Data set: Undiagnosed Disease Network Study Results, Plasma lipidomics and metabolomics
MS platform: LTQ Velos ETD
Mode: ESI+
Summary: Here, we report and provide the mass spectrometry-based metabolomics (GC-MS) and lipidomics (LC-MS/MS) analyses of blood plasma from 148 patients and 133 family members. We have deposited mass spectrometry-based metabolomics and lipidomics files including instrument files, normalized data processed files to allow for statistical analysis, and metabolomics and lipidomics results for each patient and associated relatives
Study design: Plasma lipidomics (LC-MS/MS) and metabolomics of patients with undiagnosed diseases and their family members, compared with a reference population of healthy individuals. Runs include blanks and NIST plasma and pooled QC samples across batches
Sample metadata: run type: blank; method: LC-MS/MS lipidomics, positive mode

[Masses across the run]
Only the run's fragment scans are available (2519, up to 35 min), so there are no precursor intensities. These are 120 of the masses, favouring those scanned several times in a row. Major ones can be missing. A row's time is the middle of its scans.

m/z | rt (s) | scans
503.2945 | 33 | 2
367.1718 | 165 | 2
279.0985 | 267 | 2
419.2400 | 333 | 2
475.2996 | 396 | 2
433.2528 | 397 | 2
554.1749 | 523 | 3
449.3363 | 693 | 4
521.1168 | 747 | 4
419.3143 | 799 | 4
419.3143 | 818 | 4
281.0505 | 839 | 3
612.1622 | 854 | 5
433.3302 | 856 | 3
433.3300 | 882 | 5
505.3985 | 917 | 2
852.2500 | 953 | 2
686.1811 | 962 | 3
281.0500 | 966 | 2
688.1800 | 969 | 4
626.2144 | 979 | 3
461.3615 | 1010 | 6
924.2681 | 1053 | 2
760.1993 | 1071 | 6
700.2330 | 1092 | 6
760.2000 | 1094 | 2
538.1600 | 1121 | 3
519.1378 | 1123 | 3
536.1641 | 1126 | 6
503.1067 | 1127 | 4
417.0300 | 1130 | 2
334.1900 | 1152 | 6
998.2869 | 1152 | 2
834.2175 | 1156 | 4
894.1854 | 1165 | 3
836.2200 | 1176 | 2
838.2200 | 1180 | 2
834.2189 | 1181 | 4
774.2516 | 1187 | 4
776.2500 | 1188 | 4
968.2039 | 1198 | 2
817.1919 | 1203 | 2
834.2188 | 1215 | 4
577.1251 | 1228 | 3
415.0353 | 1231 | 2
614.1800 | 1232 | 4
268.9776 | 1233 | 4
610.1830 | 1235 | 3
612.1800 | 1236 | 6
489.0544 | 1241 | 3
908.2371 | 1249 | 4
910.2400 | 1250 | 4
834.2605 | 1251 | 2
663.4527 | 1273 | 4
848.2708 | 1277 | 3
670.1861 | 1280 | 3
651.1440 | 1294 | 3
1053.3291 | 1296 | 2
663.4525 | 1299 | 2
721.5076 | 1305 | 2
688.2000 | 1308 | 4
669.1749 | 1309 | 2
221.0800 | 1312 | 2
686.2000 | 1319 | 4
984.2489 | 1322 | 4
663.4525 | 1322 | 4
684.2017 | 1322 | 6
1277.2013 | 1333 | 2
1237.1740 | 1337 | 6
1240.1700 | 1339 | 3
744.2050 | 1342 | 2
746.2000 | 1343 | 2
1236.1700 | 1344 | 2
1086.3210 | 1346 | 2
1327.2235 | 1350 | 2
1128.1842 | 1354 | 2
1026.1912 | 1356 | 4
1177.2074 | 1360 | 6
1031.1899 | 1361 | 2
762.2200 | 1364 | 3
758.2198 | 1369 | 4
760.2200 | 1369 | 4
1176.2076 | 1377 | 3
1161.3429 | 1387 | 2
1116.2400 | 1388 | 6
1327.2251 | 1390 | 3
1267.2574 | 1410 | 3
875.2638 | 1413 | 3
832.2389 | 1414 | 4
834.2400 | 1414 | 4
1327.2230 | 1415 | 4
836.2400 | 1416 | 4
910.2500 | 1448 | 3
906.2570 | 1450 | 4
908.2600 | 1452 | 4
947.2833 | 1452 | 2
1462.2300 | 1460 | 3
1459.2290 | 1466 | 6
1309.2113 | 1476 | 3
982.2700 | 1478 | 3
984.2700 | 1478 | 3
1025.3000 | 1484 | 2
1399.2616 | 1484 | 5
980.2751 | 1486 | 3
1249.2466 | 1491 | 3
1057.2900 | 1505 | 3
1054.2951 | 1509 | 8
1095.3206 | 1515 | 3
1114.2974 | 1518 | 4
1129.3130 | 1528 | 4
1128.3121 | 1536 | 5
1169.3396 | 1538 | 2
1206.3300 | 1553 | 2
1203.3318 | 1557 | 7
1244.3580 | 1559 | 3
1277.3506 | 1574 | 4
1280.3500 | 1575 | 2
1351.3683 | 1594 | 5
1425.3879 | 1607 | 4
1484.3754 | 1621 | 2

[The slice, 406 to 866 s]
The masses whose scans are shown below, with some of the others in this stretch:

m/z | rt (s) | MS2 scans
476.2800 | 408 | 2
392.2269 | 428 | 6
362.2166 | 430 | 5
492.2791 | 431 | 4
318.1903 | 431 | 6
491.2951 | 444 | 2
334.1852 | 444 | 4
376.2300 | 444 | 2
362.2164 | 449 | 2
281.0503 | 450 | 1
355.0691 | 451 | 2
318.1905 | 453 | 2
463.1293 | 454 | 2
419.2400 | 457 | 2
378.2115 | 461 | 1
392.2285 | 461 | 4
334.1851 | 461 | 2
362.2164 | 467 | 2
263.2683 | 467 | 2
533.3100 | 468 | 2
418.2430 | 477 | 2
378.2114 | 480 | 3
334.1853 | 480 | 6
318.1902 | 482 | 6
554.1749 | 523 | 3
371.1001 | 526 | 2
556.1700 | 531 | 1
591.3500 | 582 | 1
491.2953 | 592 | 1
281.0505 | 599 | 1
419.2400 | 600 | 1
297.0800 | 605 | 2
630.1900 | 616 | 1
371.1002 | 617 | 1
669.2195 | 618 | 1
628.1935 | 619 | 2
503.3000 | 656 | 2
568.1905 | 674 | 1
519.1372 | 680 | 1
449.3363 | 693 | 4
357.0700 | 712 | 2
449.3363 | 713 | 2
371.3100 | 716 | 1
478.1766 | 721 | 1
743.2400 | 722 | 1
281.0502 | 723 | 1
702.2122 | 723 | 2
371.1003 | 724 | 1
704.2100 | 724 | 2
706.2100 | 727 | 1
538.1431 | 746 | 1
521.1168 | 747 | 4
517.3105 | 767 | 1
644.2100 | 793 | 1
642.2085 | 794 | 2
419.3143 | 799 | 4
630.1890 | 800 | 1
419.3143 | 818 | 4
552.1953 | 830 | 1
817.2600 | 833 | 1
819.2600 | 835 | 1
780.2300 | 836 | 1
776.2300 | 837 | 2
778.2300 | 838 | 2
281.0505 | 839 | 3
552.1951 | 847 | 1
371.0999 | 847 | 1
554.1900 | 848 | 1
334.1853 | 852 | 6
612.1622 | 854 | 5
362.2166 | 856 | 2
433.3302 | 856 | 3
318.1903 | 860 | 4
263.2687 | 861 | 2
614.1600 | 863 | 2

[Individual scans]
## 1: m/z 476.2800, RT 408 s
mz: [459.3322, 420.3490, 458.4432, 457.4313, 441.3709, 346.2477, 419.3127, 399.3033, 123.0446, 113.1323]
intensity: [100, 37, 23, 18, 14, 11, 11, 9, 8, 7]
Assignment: Low-mass fragments fit 123.0446 C7H7O2+, 113.1323 C8H17+. No formula scored well. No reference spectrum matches.

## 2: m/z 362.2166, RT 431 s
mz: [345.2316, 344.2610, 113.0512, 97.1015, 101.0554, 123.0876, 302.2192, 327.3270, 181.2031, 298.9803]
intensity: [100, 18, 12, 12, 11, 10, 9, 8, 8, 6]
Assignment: The ion is C17H32NO7+. This scan alone may not settle the call.

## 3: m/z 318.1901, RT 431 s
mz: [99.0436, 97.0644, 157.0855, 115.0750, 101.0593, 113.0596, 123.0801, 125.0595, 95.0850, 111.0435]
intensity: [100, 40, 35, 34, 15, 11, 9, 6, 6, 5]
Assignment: C15H28NO6+; most likely C15H24O6 as [M+NH4]+. No structure assigned. (p = 0.88).
Structure candidates for C15H24O6 [M+NH4]+, most likely first: CC=COC1C(C2COC(C)(C)O2)OC2OC(C)(C)OC21, p=11%; none of these, p=89%
Peak formulas, by exact mass: m/z 157.0855 C8H13O3+; m/z 125.0595 C7H9O2+; m/z 123.0801 C8H11O+; m/z 115.0750 C6H11O2+; m/z 113.0596 C6H9O2+; m/z 111.0435 C6H7O2+; m/z 101.0593 C5H9O2+; m/z 99.0436 C5H7O2+; m/z 97.0644 C6H9O+; m/z 95.0850 C7H11+

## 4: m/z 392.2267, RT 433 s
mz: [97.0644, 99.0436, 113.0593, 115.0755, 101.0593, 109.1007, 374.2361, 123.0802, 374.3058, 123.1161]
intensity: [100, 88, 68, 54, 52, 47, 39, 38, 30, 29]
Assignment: Ion formula probably C18H34NO8+. This scan alone may not settle the call. (p = 0.80).
Peak formulas, by exact mass: m/z 123.1161 C9H15+; m/z 123.0802 C8H11O+; m/z 115.0755 C6H11O2+; m/z 113.0593 C6H9O2+; m/z 109.1007 C8H13+; m/z 101.0593 C5H9O2+; m/z 99.0436 C5H7O2+; m/z 97.0644 C6H9O+

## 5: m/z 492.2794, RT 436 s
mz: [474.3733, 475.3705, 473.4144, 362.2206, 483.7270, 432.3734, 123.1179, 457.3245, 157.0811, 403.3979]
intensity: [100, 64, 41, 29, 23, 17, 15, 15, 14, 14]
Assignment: The ion is C23H42NO10+. This scan alone may not settle the call.

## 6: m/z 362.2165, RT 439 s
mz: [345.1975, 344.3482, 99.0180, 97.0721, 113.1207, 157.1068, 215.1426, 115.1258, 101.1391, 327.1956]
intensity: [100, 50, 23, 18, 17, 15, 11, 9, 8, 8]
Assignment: The ion is C17H32NO7+. This scan alone may not settle the call.

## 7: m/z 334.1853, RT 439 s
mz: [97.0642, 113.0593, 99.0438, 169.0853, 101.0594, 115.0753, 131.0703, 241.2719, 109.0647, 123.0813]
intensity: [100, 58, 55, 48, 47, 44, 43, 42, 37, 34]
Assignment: C15H28NO7+; most likely C15H24O7 as [M+NH4]+. No structure assigned. This scan alone may not settle the call. (p = 0.74).
Peak formulas, by exact mass: m/z 169.0853 C9H13O3+; m/z 131.0703 C6H11O3+; m/z 123.0813 C8H11O+; m/z 115.0753 C6H11O2+; m/z 113.0593 C6H9O2+; m/z 109.0647 C7H9O+; m/z 101.0594 C5H9O2+; m/z 99.0438 C5H7O2+; m/z 97.0642 C6H9O+

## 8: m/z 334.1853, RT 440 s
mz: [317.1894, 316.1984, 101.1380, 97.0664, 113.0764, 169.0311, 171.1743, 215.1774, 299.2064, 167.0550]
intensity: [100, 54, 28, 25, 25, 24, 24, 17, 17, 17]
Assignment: Ion formula probably C15H28NO7+. This scan alone may not settle the call.

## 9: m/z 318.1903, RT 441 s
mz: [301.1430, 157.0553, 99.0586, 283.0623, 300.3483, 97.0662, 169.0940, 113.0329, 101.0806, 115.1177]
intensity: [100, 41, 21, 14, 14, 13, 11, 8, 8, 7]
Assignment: The ion is C15H28NO6+. This scan alone may not settle the call. Some main peaks are unassigned, so the spectrum may be mixed.

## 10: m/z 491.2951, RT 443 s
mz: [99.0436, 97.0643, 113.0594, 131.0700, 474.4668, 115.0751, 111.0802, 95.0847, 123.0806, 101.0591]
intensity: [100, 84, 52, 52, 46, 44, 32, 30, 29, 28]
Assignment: Ion formula probably C23H43N2O9+. (p = 0.57).
Structure candidates for C23H39NO9 [M+NH4]+, most likely first: C=C1CC(OC)(C(O)C(=O)NC2OCOC3C2OC(CCO)C(C)(C)C3OC)OC(C)C1C, p=10%; none of these, p=90%
Peak formulas, by exact mass: m/z 131.0700 C6H11O3+; m/z 123.0806 C8H11O+; m/z 115.0751 C6H11O2+; m/z 113.0594 C6H9O2+; m/z 111.0802 C7H11O+; m/z 101.0591 C5H9O2+; m/z 99.0436 C5H7O2+; m/z 97.0643 C6H9O+; m/z 95.0847 C7H11+

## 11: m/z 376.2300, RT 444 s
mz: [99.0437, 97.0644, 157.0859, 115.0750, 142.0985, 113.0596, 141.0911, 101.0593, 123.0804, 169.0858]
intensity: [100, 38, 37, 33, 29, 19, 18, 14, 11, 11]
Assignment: Tentative formulas, best first: C16H35NNaO7+ 0.74; C18H34NO7+ 0.26. The first would be C16H35NO7 as [M+Na]+. Assuming C16H35NNaO7+: fragment formulas: 169.0858 C9H13O3+, 157.0859 C8H13O3+, 141.0911 C8H13O2+, 123.0804 C8H11O+, 115.0750 C6H11O2+, 113.0596 C6H9O2+, 101.0593 C5H9O2+, 99.0437 C5H7O2+, 97.0644 C6H9O+. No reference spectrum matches.

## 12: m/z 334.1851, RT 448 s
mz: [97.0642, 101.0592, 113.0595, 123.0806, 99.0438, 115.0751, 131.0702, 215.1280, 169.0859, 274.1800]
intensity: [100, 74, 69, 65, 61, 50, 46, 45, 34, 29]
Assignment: C15H28NO7+; most likely C15H24O7 as [M+NH4]+. No structure assigned. This scan alone may not settle the call. (p = 0.75).
Peak formulas, by exact mass: m/z 215.1280 C11H19O4+; m/z 169.0859 C9H13O3+; m/z 131.0702 C6H11O3+; m/z 123.0806 C8H11O+; m/z 115.0751 C6H11O2+; m/z 113.0595 C6H9O2+; m/z 101.0592 C5H9O2+; m/z 99.0438 C5H7O2+; m/z 97.0642 C6H9O+

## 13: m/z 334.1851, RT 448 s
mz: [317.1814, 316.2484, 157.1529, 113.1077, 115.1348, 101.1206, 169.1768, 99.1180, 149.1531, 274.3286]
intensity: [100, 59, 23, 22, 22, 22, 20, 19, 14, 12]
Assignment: The ion is C15H28NO7+. This scan alone may not settle the call.

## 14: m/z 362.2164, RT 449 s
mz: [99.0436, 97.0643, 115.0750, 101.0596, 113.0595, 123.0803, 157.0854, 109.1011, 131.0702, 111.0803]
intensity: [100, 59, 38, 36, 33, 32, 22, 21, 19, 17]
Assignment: C17H32NO7+; most likely C17H28O7 as [M+NH4]+. No structure assigned. (p = 0.80).
Peak formulas, by exact mass: m/z 157.0854 C8H13O3+; m/z 131.0702 C6H11O3+; m/z 123.0803 C8H11O+; m/z 115.0750 C6H11O2+; m/z 113.0595 C6H9O2+; m/z 111.0803 C7H11O+; m/z 109.1011 C8H13+; m/z 101.0596 C5H9O2+; m/z 99.0436 C5H7O2+; m/z 97.0643 C6H9O+

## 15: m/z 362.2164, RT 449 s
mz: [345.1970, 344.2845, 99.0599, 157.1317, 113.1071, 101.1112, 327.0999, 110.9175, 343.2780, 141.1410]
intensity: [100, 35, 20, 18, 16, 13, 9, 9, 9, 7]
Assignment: The ion is C17H32NO7+. This scan alone may not settle the call. Some main peaks are unassigned, so the spectrum may be mixed.

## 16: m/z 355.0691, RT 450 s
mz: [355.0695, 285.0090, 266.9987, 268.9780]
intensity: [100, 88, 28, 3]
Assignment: Likely siloxane background ion. (p = 0.95)

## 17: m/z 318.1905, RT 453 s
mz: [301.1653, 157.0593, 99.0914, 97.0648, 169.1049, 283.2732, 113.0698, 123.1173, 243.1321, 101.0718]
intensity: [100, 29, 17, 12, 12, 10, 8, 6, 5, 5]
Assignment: C15H28NO6+; most likely C15H24O6 as [M+NH4]+. No structure assigned. This scan alone may not settle the call. (p = 0.87).
Peak formulas, by exact mass: m/z 301.1653 C15H25O6+; m/z 123.1173 C9H15+; m/z 97.0648 C6H9O+

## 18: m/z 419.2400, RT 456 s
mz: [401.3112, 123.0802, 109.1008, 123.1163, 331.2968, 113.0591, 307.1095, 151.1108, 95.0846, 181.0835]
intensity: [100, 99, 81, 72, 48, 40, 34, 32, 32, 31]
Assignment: Low-mass fragments fit 123.1163 C9H15+, 109.1008 C8H13+. No formula scored well. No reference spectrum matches.

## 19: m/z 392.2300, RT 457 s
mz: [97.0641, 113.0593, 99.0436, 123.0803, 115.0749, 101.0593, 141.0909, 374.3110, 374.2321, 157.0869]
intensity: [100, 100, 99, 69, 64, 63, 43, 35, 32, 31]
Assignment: Ion formula probably C18H34NO8+. (p = 0.64).
Peak formulas, by exact mass: m/z 157.0869 C8H13O3+; m/z 141.0909 C8H13O2+; m/z 123.0803 C8H11O+; m/z 115.0749 C6H11O2+; m/z 113.0593 C6H9O2+; m/z 101.0593 C5H9O2+; m/z 99.0436 C5H7O2+; m/z 97.0641 C6H9O+

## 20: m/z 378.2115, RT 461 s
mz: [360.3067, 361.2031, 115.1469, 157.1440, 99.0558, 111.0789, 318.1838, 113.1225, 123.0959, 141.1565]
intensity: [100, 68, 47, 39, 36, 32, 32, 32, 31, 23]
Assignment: Low-mass fragments fit 157.1440 C7H17N4+, 115.1469 C8H19+, 99.0558 C4H7N2O+. No formula scored well. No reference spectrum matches.

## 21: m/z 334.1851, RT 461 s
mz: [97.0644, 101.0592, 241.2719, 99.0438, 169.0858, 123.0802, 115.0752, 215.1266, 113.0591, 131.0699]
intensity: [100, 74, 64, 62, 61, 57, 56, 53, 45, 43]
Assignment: C15H28NO7+; most likely C15H24O7 as [M+NH4]+. No structure assigned. This scan alone may not settle the call. (p = 0.74).
Peak formulas, by exact mass: m/z 215.1266 C11H19O4+; m/z 169.0858 C9H13O3+; m/z 131.0699 C6H11O3+; m/z 123.0802 C8H11O+; m/z 115.0752 C6H11O2+; m/z 113.0591 C6H9O2+; m/z 101.0592 C5H9O2+; m/z 99.0438 C5H7O2+; m/z 97.0644 C6H9O+

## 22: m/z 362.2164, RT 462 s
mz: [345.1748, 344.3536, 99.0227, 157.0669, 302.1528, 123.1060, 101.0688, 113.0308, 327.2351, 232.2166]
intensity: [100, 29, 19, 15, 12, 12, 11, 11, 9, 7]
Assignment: Ion formula probably C17H32NO7+. This scan alone may not settle the call.

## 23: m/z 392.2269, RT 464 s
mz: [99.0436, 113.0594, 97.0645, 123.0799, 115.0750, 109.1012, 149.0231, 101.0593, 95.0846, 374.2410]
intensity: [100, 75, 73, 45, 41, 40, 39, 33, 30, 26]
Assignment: Ion formula probably C18H34NO8+. (p = 0.64).
Peak formulas, by exact mass: m/z 149.0231 C8H5O3+; m/z 123.0799 C8H11O+; m/z 115.0750 C6H11O2+; m/z 113.0594 C6H9O2+; m/z 109.1012 C8H13+; m/z 101.0593 C5H9O2+; m/z 99.0436 C5H7O2+; m/z 97.0645 C6H9O+; m/z 95.0846 C7H11+

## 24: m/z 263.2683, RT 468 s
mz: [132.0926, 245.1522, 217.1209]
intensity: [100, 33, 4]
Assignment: Ion formula probably C14H35N2O2+. This scan alone may not settle the call.

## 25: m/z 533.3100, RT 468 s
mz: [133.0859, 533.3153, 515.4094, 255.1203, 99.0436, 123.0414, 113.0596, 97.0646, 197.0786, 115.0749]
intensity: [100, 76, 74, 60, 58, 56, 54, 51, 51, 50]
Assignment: No formula scored well. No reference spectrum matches.

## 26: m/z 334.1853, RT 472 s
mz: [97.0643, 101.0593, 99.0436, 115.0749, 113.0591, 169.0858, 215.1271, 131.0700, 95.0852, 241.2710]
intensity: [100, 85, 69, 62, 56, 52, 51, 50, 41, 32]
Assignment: C15H28NO7+; most likely C15H24O7 as [M+NH4]+. No structure assigned. This scan alone may not settle the call. (p = 0.75).
Peak formulas, by exact mass: m/z 215.1271 C11H19O4+; m/z 169.0858 C9H13O3+; m/z 131.0700 C6H11O3+; m/z 115.0749 C6H11O2+; m/z 113.0591 C6H9O2+; m/z 101.0593 C5H9O2+; m/z 99.0436 C5H7O2+; m/z 97.0643 C6H9O+; m/z 95.0852 C7H11+

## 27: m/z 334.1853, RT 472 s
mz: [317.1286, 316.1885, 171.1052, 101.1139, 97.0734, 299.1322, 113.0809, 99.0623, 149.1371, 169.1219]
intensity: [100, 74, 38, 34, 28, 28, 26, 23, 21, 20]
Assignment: The ion is C15H28NO7+. This scan alone may not settle the call.

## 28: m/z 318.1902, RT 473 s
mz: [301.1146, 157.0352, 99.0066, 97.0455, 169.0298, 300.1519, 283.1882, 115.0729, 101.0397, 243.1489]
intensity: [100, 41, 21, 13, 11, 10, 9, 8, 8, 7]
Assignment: The ion is C15H28NO6+. This scan alone may not settle the call. Some main peaks are unassigned, so the spectrum may be mixed.

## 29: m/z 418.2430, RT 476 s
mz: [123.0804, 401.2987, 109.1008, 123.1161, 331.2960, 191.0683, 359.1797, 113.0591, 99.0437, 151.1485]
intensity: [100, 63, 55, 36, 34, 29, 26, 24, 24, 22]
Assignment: Low-mass fragments fit 151.1485 C11H19+, 109.1008 C8H13+. No formula scored well. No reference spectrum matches.

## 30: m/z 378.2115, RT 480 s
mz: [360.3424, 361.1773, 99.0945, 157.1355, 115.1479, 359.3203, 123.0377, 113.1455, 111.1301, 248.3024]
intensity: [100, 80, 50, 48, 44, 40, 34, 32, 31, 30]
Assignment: Ion formula probably C17H32NO8+. This scan alone may not settle the call. Some main peaks are unassigned, so the spectrum may be mixed.

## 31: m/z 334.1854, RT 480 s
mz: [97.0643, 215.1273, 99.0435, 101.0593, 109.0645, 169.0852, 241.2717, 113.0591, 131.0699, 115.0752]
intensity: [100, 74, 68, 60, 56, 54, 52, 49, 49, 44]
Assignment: C15H28NO7+; most likely C15H24O7 as [M+NH4]+. No structure assigned. This scan alone may not settle the call. (p = 0.70).
Peak formulas, by exact mass: m/z 215.1273 C11H19O4+; m/z 169.0852 C9H13O3+; m/z 131.0699 C6H11O3+; m/z 115.0752 C6H11O2+; m/z 113.0591 C6H9O2+; m/z 109.0645 C7H9O+; m/z 101.0593 C5H9O2+; m/z 99.0435 C5H7O2+; m/z 97.0643 C6H9O+

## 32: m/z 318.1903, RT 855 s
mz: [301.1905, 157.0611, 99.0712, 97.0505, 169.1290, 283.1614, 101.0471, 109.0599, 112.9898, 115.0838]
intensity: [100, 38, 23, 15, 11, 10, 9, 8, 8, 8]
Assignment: Ion formula probably C15H28NO6+. This scan alone may not settle the call. (p = 0.81)

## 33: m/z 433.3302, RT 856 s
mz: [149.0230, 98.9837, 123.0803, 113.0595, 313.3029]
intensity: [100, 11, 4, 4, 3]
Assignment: Ion formula probably C27H45O4+. (p = 0.87).
Peak formulas, by exact mass: m/z 149.0230 C8H5O3+; m/z 123.0803 C8H11O+

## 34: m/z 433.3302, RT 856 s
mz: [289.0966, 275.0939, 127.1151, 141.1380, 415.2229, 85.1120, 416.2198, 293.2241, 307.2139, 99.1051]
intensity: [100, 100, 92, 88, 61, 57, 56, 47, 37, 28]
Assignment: Ion formula probably C27H45O4+. This scan alone may not settle the call. Some main peaks are unassigned, so the spectrum may be mixed.

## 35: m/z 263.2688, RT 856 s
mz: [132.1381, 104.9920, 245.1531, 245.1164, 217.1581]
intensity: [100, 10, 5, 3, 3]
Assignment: Ion formula probably C14H35N2O2+. (p = 0.74).
Peak formulas, by exact mass: m/z 132.1381 C7H18NO+

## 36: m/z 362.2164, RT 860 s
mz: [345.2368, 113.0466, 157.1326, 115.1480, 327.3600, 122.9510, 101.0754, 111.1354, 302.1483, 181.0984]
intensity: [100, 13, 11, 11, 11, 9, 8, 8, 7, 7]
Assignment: The ion is C17H32NO7+. This scan alone may not settle the call.

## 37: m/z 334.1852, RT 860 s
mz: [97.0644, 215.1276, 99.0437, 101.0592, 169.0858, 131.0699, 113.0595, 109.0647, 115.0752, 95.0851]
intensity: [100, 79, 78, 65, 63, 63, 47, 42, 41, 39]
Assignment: Ion formula probably C15H28NO7+. The call may need more than this one scan. (p = 0.80).
Peak formulas, by exact mass: m/z 215.1276 C11H19O4+; m/z 169.0858 C9H13O3+; m/z 131.0699 C6H11O3+; m/z 115.0752 C6H11O2+; m/z 113.0595 C6H9O2+; m/z 109.0647 C7H9O+; m/z 101.0592 C5H9O2+; m/z 99.0437 C5H7O2+; m/z 97.0644 C6H9O+; m/z 95.0851 C7H11+

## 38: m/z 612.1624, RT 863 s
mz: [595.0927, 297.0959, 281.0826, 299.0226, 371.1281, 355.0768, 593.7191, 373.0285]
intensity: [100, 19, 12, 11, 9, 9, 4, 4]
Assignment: Likely siloxane background ion. This scan alone may not settle the call. (p = 0.93)

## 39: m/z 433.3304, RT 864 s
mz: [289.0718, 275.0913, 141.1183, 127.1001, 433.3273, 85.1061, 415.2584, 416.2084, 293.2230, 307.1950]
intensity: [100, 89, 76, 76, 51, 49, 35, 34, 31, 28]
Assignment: Ion formula probably C27H45O4+. This scan alone may not settle the call. Some main peaks are unassigned, so the spectrum may be mixed.

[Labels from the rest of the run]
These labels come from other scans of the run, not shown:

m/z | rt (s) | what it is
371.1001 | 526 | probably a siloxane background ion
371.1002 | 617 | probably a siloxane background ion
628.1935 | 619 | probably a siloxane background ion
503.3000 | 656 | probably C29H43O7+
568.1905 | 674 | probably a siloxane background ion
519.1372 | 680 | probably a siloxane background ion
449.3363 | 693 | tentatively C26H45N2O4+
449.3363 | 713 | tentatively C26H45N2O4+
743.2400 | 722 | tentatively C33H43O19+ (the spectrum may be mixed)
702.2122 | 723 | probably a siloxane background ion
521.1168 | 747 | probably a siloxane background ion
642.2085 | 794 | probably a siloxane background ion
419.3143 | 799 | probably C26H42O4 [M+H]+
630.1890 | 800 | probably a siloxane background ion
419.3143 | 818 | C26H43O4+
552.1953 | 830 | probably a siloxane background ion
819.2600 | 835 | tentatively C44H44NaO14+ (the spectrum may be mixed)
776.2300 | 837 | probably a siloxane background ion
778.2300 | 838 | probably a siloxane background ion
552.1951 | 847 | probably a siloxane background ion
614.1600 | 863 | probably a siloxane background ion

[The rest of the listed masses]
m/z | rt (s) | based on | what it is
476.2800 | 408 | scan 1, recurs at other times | no label (perhaps background, or a peak's tail)
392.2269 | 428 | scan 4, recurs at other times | tentatively C18H34NO8+ (perhaps background, or a peak's tail)
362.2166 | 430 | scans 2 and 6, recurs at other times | probably C17H32NO7+ (perhaps background, or a peak's tail)
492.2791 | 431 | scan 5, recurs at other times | probably C23H42NO10+ (perhaps background, or a peak's tail)
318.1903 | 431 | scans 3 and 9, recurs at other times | probably C15H24O6 [M+NH4]+ (perhaps background, or a peak's tail)
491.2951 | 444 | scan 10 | tentatively C23H43N2O9+
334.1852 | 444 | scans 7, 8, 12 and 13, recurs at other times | probably C15H24O7 [M+NH4]+ (perhaps background, or a peak's tail)
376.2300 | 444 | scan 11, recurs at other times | no label (perhaps background, or a peak's tail)
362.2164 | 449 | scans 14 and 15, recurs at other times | probably C17H28O7 [M+NH4]+ (perhaps background, or a peak's tail)
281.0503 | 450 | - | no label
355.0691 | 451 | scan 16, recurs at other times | probably a siloxane background ion (perhaps background, or a peak's tail)
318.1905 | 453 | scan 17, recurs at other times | probably C15H24O6 [M+NH4]+ (perhaps background, or a peak's tail)
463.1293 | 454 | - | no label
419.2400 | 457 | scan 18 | no label
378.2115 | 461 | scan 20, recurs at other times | no label (perhaps background, or a peak's tail)
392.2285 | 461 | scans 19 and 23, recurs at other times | tentatively C18H34NO8+ (perhaps background, or a peak's tail)
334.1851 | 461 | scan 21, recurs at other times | probably C15H24O7 [M+NH4]+ (perhaps background, or a peak's tail)
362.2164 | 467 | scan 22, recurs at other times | tentatively C17H32NO7+ (perhaps background, or a peak's tail)
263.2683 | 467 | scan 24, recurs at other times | tentatively C14H35N2O2+ (perhaps background, or a peak's tail)
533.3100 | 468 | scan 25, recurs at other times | no label (perhaps background, or a peak's tail)
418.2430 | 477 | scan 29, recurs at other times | no label (perhaps background, or a peak's tail)
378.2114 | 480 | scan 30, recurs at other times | tentatively C17H32NO8+ (the spectrum may be mixed) (perhaps background, or a peak's tail)
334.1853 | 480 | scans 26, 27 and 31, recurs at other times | probably C15H24O7 [M+NH4]+ (perhaps background, or a peak's tail)
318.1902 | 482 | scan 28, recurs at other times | probably C15H28NO6+ (the spectrum may be mixed) (perhaps background, or a peak's tail)
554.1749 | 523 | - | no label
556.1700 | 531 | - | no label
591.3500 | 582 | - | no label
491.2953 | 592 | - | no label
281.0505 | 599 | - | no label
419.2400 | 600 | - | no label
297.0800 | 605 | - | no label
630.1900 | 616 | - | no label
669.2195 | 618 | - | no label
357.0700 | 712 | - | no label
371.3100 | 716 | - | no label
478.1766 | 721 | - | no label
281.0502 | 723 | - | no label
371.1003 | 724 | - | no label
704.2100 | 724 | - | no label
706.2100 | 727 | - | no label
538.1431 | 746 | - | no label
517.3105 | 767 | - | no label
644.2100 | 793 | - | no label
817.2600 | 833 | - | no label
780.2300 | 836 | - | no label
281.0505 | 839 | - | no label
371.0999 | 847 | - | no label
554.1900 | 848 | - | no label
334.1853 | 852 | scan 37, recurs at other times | tentatively C15H28NO7+ (perhaps background, or a peak's tail)
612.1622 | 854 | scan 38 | probably a siloxane background ion
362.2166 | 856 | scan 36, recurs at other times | probably C17H32NO7+ (perhaps background, or a peak's tail)
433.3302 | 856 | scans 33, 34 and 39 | tentatively C27H45O4+
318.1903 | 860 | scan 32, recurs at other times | tentatively C15H28NO6+ (perhaps background, or a peak's tail)
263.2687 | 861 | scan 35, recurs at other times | tentatively C14H35N2O2+ (perhaps background, or a peak's tail)